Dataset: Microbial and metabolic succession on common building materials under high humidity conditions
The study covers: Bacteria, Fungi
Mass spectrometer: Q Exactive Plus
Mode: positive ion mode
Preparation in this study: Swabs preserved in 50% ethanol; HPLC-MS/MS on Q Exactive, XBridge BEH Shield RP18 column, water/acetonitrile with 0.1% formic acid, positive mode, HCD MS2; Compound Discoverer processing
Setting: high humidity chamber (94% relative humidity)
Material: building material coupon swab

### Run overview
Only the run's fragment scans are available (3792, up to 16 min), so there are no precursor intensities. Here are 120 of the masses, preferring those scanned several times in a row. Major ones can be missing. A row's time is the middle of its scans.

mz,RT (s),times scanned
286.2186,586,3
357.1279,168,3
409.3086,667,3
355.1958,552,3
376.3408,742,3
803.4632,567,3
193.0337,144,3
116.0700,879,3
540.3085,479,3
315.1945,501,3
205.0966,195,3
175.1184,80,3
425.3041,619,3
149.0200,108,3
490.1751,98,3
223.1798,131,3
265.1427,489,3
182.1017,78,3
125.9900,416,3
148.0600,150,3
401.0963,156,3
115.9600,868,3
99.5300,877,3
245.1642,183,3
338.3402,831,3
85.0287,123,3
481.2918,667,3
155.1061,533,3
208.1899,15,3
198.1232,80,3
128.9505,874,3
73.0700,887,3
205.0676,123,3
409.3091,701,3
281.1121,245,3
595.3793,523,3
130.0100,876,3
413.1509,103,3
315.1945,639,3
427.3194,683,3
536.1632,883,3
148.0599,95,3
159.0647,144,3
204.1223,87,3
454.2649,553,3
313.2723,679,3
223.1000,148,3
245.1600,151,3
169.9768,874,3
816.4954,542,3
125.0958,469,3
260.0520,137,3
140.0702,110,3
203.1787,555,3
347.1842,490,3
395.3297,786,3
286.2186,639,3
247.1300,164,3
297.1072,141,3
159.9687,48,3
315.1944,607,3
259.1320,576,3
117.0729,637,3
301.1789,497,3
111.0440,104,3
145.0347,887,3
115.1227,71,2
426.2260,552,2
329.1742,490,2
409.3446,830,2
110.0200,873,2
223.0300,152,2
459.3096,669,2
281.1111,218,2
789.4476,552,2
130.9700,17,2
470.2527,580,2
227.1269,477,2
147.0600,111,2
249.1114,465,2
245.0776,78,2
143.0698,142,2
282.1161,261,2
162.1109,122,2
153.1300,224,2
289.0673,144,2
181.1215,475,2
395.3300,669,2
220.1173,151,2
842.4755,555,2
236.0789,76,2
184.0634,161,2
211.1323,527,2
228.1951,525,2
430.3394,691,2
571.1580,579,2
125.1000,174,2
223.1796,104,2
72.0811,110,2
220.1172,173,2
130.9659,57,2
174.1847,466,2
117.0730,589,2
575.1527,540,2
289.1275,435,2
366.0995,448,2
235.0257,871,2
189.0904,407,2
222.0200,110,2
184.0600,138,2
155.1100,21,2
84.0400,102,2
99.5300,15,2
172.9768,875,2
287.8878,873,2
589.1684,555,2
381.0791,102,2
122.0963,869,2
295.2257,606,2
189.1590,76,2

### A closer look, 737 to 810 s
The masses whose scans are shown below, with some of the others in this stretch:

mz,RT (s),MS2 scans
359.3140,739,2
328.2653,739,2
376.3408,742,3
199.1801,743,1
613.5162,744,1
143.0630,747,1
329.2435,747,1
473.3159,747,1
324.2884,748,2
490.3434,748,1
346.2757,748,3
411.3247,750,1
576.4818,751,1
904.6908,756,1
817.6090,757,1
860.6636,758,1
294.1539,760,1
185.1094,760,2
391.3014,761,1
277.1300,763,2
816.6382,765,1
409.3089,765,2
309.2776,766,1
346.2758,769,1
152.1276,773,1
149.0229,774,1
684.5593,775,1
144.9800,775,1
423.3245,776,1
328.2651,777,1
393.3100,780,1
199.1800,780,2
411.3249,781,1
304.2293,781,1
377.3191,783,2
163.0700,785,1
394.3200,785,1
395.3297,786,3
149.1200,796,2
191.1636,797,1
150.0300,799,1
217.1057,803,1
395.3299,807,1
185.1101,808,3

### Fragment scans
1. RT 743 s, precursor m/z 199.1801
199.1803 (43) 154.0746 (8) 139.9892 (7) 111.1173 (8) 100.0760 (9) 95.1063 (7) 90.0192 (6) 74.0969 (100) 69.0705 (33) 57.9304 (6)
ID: Likely formula C11H22N2O ([M+H]+, ion C11H23N2O+). Estimated probability 0.88. Class: Organic carbonic acids and derivatives.
Ranked candidates for C11H22N2O [M+H]+:
  3-cyclohexyl-1,1-diethylurea, CCN(CC)C(=O)NC1CCCCC1: 21%
  not listed: 79%
Peak assignments:
  m/z 69.0705 C5H9+ (loss of C6H14N2O)
  m/z 74.0969 C4H12N+ (loss of C7H11NO)
  m/z 100.0760 C5H10NO+ (loss of C6H13N)
  m/z 111.1173 C8H15+ (loss of C3H8N2O)
  m/z 199.1803 C11H23N2O+ precursor

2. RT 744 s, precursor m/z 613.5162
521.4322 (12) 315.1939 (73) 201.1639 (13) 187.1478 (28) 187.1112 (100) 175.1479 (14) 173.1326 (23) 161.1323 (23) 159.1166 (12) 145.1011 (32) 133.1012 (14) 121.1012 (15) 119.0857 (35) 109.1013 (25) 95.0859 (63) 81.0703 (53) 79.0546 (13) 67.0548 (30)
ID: Tentatively the lipid FA 18:3 ethyl ester (C20H34O2, [2M+H]+). Another ion of the same compound would help confirm this. Estimated probability 0.57.
Peak assignments:
  m/z 67.0548 C5H7+
  m/z 79.0546 C6H7+
  m/z 81.0703 C6H9+
  m/z 95.0859 C7H11+
  m/z 109.1013 C8H13+
  m/z 119.0857 C9H11+
  m/z 121.1012 C9H13+
  m/z 133.1012 C10H13+
  m/z 145.1011 C11H13+
  m/z 159.1166 C12H15+
  m/z 161.1323 C12H17+
  m/z 173.1326 C13H17+
  m/z 175.1479 C13H19+
  m/z 187.1112 C13H15O+
  m/z 187.1478 C14H19+
  m/z 201.1639 C15H21+
  m/z 315.1939 C20H27O3+

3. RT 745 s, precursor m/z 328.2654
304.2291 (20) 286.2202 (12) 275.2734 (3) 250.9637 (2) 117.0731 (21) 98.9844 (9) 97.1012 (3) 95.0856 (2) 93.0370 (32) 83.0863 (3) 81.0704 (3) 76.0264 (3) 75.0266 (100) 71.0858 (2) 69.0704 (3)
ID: Losses from the precursor: C3H6 to 286.2202. Tentative formulas, best first: C19H38NOS+, score 0.48.

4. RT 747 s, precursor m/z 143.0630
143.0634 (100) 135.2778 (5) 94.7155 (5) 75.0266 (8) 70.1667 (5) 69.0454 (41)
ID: Likely formula C6H10N2S ([M+H]+, ion C6H11N2S+). Estimated probability 0.87.
Ranked candidates for C6H10N2S [M+H]+:
  3-imidazol-1-ylpropane-1-thiol, SCCCn1ccnc1: 29%
  not listed: 71%
Peak assignments:
  m/z 69.0454 C3H5N2+ (loss of C3H6S)
  m/z 75.0266 C3H7S+ (loss of C3H4N2)
  m/z 143.0634 C6H11N2S+ precursor

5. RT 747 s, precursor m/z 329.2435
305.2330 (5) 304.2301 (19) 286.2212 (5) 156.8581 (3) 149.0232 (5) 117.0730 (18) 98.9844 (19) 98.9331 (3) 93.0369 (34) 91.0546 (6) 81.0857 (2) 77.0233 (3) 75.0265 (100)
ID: Best ion formula, uncertain: C20H34NaO2+. Another ion of the same compound would help confirm this. Some main peaks are unassigned, so the spectrum may be mixed.

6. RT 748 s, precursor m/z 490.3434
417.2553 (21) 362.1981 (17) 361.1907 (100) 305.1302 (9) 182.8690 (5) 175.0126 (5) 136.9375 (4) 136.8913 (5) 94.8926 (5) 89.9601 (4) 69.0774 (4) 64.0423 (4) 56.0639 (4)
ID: Best ion formula, uncertain: C29H49NO3P+. Another ion of the same compound would help confirm this.

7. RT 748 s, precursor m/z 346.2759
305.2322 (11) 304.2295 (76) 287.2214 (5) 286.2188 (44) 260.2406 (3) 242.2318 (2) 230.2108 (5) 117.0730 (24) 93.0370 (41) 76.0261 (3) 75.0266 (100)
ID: Losses from the precursor: C3H6 to 304.2295. Tentative formulas, best first: C19H40NO2S+, score 0.23.

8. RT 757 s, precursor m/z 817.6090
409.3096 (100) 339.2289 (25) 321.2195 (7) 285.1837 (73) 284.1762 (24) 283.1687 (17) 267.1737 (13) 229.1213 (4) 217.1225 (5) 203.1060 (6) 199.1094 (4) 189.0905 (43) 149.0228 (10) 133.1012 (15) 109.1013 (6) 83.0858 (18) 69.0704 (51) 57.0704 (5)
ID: Best ion formula, uncertain: C56H81O4+. Another ion of the same compound would help confirm this. Estimated probability 0.63.
Peak assignments:
  m/z 57.0704 C4H9+
  m/z 69.0704 C5H9+
  m/z 83.0858 C6H11+
  m/z 109.1013 C8H13+
  m/z 133.1012 C10H13+
  m/z 149.0228 C8H5O3+
  m/z 189.0905 C12H13O2+
  m/z 203.1060 C13H15O2+
  m/z 217.1225 C14H17O2+
  m/z 229.1213 C15H17O2+
  m/z 267.1737 C19H23O+
  m/z 283.1687 C19H23O2+
  m/z 284.1762 C19H24O2+•
  m/z 285.1837 C19H25O2+
  m/z 409.3096 C28H41O2+

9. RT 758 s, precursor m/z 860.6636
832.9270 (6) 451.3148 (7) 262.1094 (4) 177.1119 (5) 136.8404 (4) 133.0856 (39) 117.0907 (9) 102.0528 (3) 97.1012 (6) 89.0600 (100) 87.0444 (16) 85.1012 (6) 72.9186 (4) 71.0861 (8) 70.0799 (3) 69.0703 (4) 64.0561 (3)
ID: [M+NH4]+ of C44H90O14; a weak lead is CCCCCCCCCCCCCCCCCCOCCOCCOCCOCCOCCOCCOCCOCCOCCOCCOCCOCCOCCO or something close to it. Estimated probability 0.58. Class: Organooxygen compounds.
Peak assignments:
  m/z 71.0861 C5H11+
  m/z 85.1012 C6H13+
  m/z 87.0444 C4H7O2+
  m/z 89.0600 C4H9O2+
  m/z 97.1012 C7H13+
  m/z 117.0907 C6H13O2+
  m/z 133.0856 C6H13O3+
  m/z 177.1119 C8H17O4+

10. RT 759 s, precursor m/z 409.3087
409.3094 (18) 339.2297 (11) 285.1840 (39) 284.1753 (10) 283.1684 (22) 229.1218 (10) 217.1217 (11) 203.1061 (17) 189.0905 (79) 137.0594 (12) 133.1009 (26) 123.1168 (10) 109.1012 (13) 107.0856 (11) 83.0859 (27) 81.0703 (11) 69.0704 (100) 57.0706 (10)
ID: Likely formula C28H40O2 ([M+H]+, ion C28H41O2+). Estimated probability 0.82. Class: Steroids and steroid derivatives.
Ranked candidates for C28H40O2 [M+H]+:
  ganodesterone, CC(C)C(C)C=CC(C)C1CCC2C3=CC(=O)C4=CC(=O)CCC4(C)C3CCC21C: 14%
  CC(C)C(C)C=CC(C)C1CCC2C3=C(CCC21C)C1(C)CCC(=O)CC1=CC3=O (in silico): 10%
  not listed: 76%
Peak assignments:
  m/z 57.0706 C4H9+
  m/z 69.0704 C5H9+
  m/z 81.0703 C6H9+
  m/z 83.0859 C6H11+
  m/z 107.0856 C8H11+
  m/z 109.1012 C8H13+
  m/z 123.1168 C9H15+
  m/z 133.1009 C10H13+
  m/z 137.0594 C8H9O2+
  m/z 189.0905 C12H13O2+
  m/z 203.1061 C13H15O2+
  m/z 217.1217 C14H17O2+ (loss of C14H24)
  m/z 229.1218 C15H17O2+ (loss of C13H24)
  m/z 283.1684 C19H23O2+ (loss of C9H18)
  m/z 285.1840 C19H25O2+ (loss of C9H16)
  m/z 409.3094 C28H41O2+ precursor

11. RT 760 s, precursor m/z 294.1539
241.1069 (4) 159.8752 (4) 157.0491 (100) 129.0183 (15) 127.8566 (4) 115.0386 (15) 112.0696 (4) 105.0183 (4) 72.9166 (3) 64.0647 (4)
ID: Likely Triethyl citrate, CCOC(=O)CC(O)(CC(=O)OCC)C(=O)OCC (C12H20O7, [M+NH4]+). Estimated probability 0.86. Class: Carboxylic acids and derivatives.
Ranked candidates for C12H20O7 [M+NH4]+:
  Triethyl citrate, CCOC(=O)CC(O)(CC(=O)OCC)C(=O)OCC: 86%
  not listed: 14%
Peak assignments:
  m/z 115.0386 C5H7O3+ (loss of C7H17NO4)
  m/z 129.0183 C5H5O4+
  m/z 157.0491 C7H9O4+

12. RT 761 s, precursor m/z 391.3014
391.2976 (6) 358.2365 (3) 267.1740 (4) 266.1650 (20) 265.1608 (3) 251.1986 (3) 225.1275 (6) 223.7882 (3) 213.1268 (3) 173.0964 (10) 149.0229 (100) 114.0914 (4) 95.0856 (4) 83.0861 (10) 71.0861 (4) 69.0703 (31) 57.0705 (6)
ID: By mass alone: 83.0861 C6H11+, 69.0703 C5H9+, 57.0705 C4H9+.

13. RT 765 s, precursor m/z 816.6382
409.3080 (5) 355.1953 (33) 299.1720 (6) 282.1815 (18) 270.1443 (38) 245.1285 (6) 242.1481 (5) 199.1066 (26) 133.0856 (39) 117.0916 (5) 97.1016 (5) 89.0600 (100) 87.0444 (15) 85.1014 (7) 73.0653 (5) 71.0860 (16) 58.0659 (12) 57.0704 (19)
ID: Likely formula C42H86O13 ([M+NH4]+, ion C42H90NO13+). Estimated probability 0.75.
Ranked candidates for C42H86O13 [M+NH4]+:
  CCCCCCCCCCCCCCCCCCOCCOCCOCCOCCOCCOCCOCCOCCOCCOCCOCCOCCO: 38%
  CCCCCCCCCCOCCOCCOCCOCCOCCOCCOCCOCCOCCOCCOCCOCCOCCCCCCCC: 17%
  CCCCCCCCCOCCOCCOCCOCCOCCOCCOCCOCCOCCOCCOCCOCCOCCCCCCCCC: 5%
  not listed: 40%
Peak assignments:
  m/z 57.0704 C4H9+
  m/z 71.0860 C5H11+
  m/z 73.0653 C4H9O+
  m/z 85.1014 C6H13+
  m/z 87.0444 C4H7O2+
  m/z 89.0600 C4H9O2+
  m/z 97.1016 C7H13+
  m/z 117.0916 C6H13O2+
  m/z 133.0856 C6H13O3+
  m/z 282.1815 C16H26O4+•
  m/z 355.1953 C15H31O9+
  m/z 409.3080 C28H41O2+

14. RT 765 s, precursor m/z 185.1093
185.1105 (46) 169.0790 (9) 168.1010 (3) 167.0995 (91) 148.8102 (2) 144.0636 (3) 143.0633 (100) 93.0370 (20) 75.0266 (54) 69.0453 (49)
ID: Losses from the precursor: H2O to 167.0995, C3H6 to 143.0633. By mass alone: 69.0453 C3H5N2+.

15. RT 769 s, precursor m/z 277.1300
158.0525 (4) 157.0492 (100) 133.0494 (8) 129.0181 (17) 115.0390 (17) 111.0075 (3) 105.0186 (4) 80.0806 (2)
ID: By mass alone: 129.0181 C5H5O4+, 115.0390 C5H7O3+.

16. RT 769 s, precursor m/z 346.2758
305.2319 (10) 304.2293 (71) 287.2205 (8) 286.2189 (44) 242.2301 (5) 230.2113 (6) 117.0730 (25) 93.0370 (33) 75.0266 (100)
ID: Losses from the precursor: C3H6 to 304.2293. Tentative formulas, best first: C19H40NO2S+, score 0.12.

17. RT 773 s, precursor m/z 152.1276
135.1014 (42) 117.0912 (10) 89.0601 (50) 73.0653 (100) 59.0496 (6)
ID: Likely 2-(2-Ethoxyethoxy)ethanol, CCOCCOCCO (C6H14O3, [M+NH4]+). Estimated probability 0.81. Class: Organooxygen compounds.
Ranked candidates for C6H14O3 [M+NH4]+:
  2-(2-Ethoxyethoxy)ethanol, CCOCCOCCO: 81%
  not listed: 19%
Peak assignments:
  m/z 59.0496 C3H7O+
  m/z 73.0653 C4H9O+
  m/z 89.0601 C4H9O2+
  m/z 117.0912 C6H13O2+ (loss of H2O + NH3)
  m/z 135.1014 C6H15O3+ (loss of NH3)

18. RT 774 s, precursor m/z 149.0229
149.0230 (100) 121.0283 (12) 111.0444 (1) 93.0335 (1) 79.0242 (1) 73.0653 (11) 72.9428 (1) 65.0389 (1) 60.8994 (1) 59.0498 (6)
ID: The ion is C8H5O3+.

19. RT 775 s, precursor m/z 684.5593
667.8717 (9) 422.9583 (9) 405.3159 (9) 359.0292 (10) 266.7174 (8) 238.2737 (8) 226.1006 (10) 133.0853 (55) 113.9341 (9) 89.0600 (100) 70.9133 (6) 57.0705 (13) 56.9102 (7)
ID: [M+NH4]+ of C36H74O10; a weak lead is CCCCCCCCCCCCCCCCCCOCCOCCOCCOCCOCCOCCOCCOCCOCCO or something close to it. This scan alone may not settle the call. Estimated probability 0.57.
Peak assignments:
  m/z 57.0705 C4H9+

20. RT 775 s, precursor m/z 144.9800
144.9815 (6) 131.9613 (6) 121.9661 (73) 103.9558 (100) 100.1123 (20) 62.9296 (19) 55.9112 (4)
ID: Likely inorganic or metal-containing ion. Estimated probability 0.80.

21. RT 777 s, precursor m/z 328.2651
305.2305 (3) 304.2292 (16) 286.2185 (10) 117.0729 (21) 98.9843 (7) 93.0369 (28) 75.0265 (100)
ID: Tentative formulas, best first: C19H38NOS+, score 0.31.

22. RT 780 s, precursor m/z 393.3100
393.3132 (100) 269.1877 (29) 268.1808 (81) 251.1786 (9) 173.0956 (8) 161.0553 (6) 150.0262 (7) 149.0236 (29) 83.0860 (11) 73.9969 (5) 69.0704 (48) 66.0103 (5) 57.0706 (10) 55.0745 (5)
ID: By mass alone: 83.0860 C6H11+, 69.0704 C5H9+.

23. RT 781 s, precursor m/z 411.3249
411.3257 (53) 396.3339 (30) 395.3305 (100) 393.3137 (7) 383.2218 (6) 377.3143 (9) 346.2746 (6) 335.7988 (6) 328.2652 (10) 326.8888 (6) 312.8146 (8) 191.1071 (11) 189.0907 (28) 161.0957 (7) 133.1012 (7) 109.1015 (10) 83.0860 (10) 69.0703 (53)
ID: Best ion formula, uncertain: C28H43O2+.

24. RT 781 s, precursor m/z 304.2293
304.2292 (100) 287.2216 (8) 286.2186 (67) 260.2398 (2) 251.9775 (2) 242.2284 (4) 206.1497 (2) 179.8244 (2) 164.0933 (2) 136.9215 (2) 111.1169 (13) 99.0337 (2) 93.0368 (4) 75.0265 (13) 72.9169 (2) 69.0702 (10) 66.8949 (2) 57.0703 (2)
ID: Losses from the precursor: H2O to 286.2186. By mass alone: 111.1169 C8H15+, 69.0702 C5H9+. Tentative formulas, best first: C16H34NO2S+, score 0.44.

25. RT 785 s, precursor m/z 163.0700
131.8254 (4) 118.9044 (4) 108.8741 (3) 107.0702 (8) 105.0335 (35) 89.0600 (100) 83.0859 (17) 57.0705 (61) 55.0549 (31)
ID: By mass alone: 107.0702 C4H11O3+, 89.0600 C4H9O2+.

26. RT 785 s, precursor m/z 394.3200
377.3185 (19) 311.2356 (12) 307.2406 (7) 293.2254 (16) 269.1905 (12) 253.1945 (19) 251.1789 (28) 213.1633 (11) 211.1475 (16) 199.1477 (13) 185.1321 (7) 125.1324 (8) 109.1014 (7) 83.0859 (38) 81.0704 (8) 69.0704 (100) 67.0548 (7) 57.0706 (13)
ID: By mass alone: 125.1324 C9H17+, 109.1014 C8H13+, 83.0859 C6H11+, 81.0704 C6H9+, 69.0704 C5H9+, 67.0548 C5H7+. Tentative formulas, best first: C26H40N3+, score 0.23.

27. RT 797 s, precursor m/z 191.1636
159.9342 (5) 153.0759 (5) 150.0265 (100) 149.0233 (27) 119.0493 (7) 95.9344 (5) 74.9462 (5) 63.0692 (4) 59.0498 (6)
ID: Best ion formula, uncertain: C10H23O3+. This spectrum alone may not be enough to confirm it. Some main peaks are unassigned, so the spectrum may be mixed.

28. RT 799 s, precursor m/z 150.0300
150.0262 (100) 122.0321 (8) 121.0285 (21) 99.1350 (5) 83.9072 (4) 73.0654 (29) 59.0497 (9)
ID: Unassigned.

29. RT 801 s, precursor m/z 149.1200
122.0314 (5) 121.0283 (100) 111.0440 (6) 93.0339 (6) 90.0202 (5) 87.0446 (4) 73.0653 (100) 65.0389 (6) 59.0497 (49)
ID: Not annotated.

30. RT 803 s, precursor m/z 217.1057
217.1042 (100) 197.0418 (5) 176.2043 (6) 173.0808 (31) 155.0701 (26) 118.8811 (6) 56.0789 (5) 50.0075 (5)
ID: By mass alone: 173.0808 C8H13O4+, 155.0701 C8H11O3+. Tentative formulas, best first: C10H17O5+, score 0.14.

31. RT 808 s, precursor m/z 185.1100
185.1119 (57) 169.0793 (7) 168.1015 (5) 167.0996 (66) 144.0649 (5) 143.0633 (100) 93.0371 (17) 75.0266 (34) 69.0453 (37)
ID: Losses from the precursor: H2O to 167.0996, C3H6 to 143.0633. By mass alone: 69.0453 C3H5N2+.

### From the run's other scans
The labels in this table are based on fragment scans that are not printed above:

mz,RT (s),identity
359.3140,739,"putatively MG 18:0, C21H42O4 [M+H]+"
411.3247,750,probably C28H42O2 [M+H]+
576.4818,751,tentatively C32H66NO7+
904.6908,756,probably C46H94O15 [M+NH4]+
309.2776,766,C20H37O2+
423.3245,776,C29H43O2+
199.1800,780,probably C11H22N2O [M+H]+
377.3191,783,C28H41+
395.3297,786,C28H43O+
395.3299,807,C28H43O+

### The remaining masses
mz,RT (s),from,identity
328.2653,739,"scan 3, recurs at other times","unassigned (perhaps background, or a peak's tail)"
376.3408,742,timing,probably [M+NH4]+ of the molecule that gives 359.3140 (putatively MG 18:0)
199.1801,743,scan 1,probably C11H22N2O [M+H]+
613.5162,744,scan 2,"tentatively FA 18:3 ethyl ester, C20H34O2 [2M+H]+"
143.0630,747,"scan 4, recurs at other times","probably C6H10N2S [M+H]+ (perhaps background, or a peak's tail)"
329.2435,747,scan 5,tentatively C20H34NaO2+ (the spectrum may be mixed)
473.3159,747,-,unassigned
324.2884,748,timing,probably [M+NH4]+ of the molecule that gives 613.5162 (tentatively FA 18:3 ethyl ester)
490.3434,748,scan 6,tentatively C29H49NO3P+
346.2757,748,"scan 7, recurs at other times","unassigned (perhaps background, or a peak's tail)"
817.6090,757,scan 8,tentatively C56H81O4+
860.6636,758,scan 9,"tentatively CCCCCCCCCCCCCCCCCCOCCOCCOCCOCCOCCOCCOCCOCCOCCOCCOCCOCCOCCO or an isomer, C44H90O14 [M+NH4]+, usually a lab contaminant"
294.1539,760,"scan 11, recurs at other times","likely Triethyl citrate, C12H20O7 [M+NH4]+, usually a lab contaminant (perhaps background, or a peak's tail)"
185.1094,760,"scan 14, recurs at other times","unassigned (perhaps background, or a peak's tail)"
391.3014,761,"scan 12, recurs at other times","unassigned (perhaps background, or a peak's tail)"
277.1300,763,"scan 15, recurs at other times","unassigned (perhaps background, or a peak's tail)"
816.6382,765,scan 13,probably C42H86O13 [M+NH4]+
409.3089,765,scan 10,probably C28H40O2 [M+H]+
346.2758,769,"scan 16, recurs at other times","unassigned (perhaps background, or a peak's tail)"
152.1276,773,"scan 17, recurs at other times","likely 2-(2-Ethoxyethoxy)ethanol, C6H14O3 [M+NH4]+, usually a lab contaminant (perhaps background, or a peak's tail)"
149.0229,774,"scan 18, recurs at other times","probably C8H5O3+ (perhaps background, or a peak's tail)"
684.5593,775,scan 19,"tentatively CCCCCCCCCCCCCCCCCCOCCOCCOCCOCCOCCOCCOCCOCCOCCO or an isomer, C36H74O10 [M+NH4]+, usually a lab contaminant"
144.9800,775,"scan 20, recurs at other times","probably an inorganic or metal-containing ion (perhaps background, or a peak's tail)"
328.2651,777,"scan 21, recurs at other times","unassigned (perhaps background, or a peak's tail)"
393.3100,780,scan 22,unassigned
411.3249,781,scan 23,tentatively C28H43O2+
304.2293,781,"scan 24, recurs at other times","unassigned (perhaps background, or a peak's tail)"
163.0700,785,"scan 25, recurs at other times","unassigned (perhaps background, or a peak's tail)"
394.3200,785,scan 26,unassigned
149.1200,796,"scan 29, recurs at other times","unassigned (perhaps background, or a peak's tail)"
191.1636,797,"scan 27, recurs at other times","tentatively C10H23O3+ (the spectrum may be mixed) (perhaps background, or a peak's tail)"
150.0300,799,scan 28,unassigned
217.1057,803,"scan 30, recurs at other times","unassigned (perhaps background, or a peak's tail)"
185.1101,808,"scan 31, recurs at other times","unassigned (perhaps background, or a peak's tail)"

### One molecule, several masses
- At 739 s, 2 masses probably come from one molecule, putatively MG 18:0 (C21H42O4): 359.3140 [M+H]+ and 376.3408 [M+NH4]+.
- At 744 s, 2 masses probably come from one molecule, tentatively FA 18:3 ethyl ester (C20H34O2): 613.5162 [2M+H]+ and 324.2884 [M+NH4]+.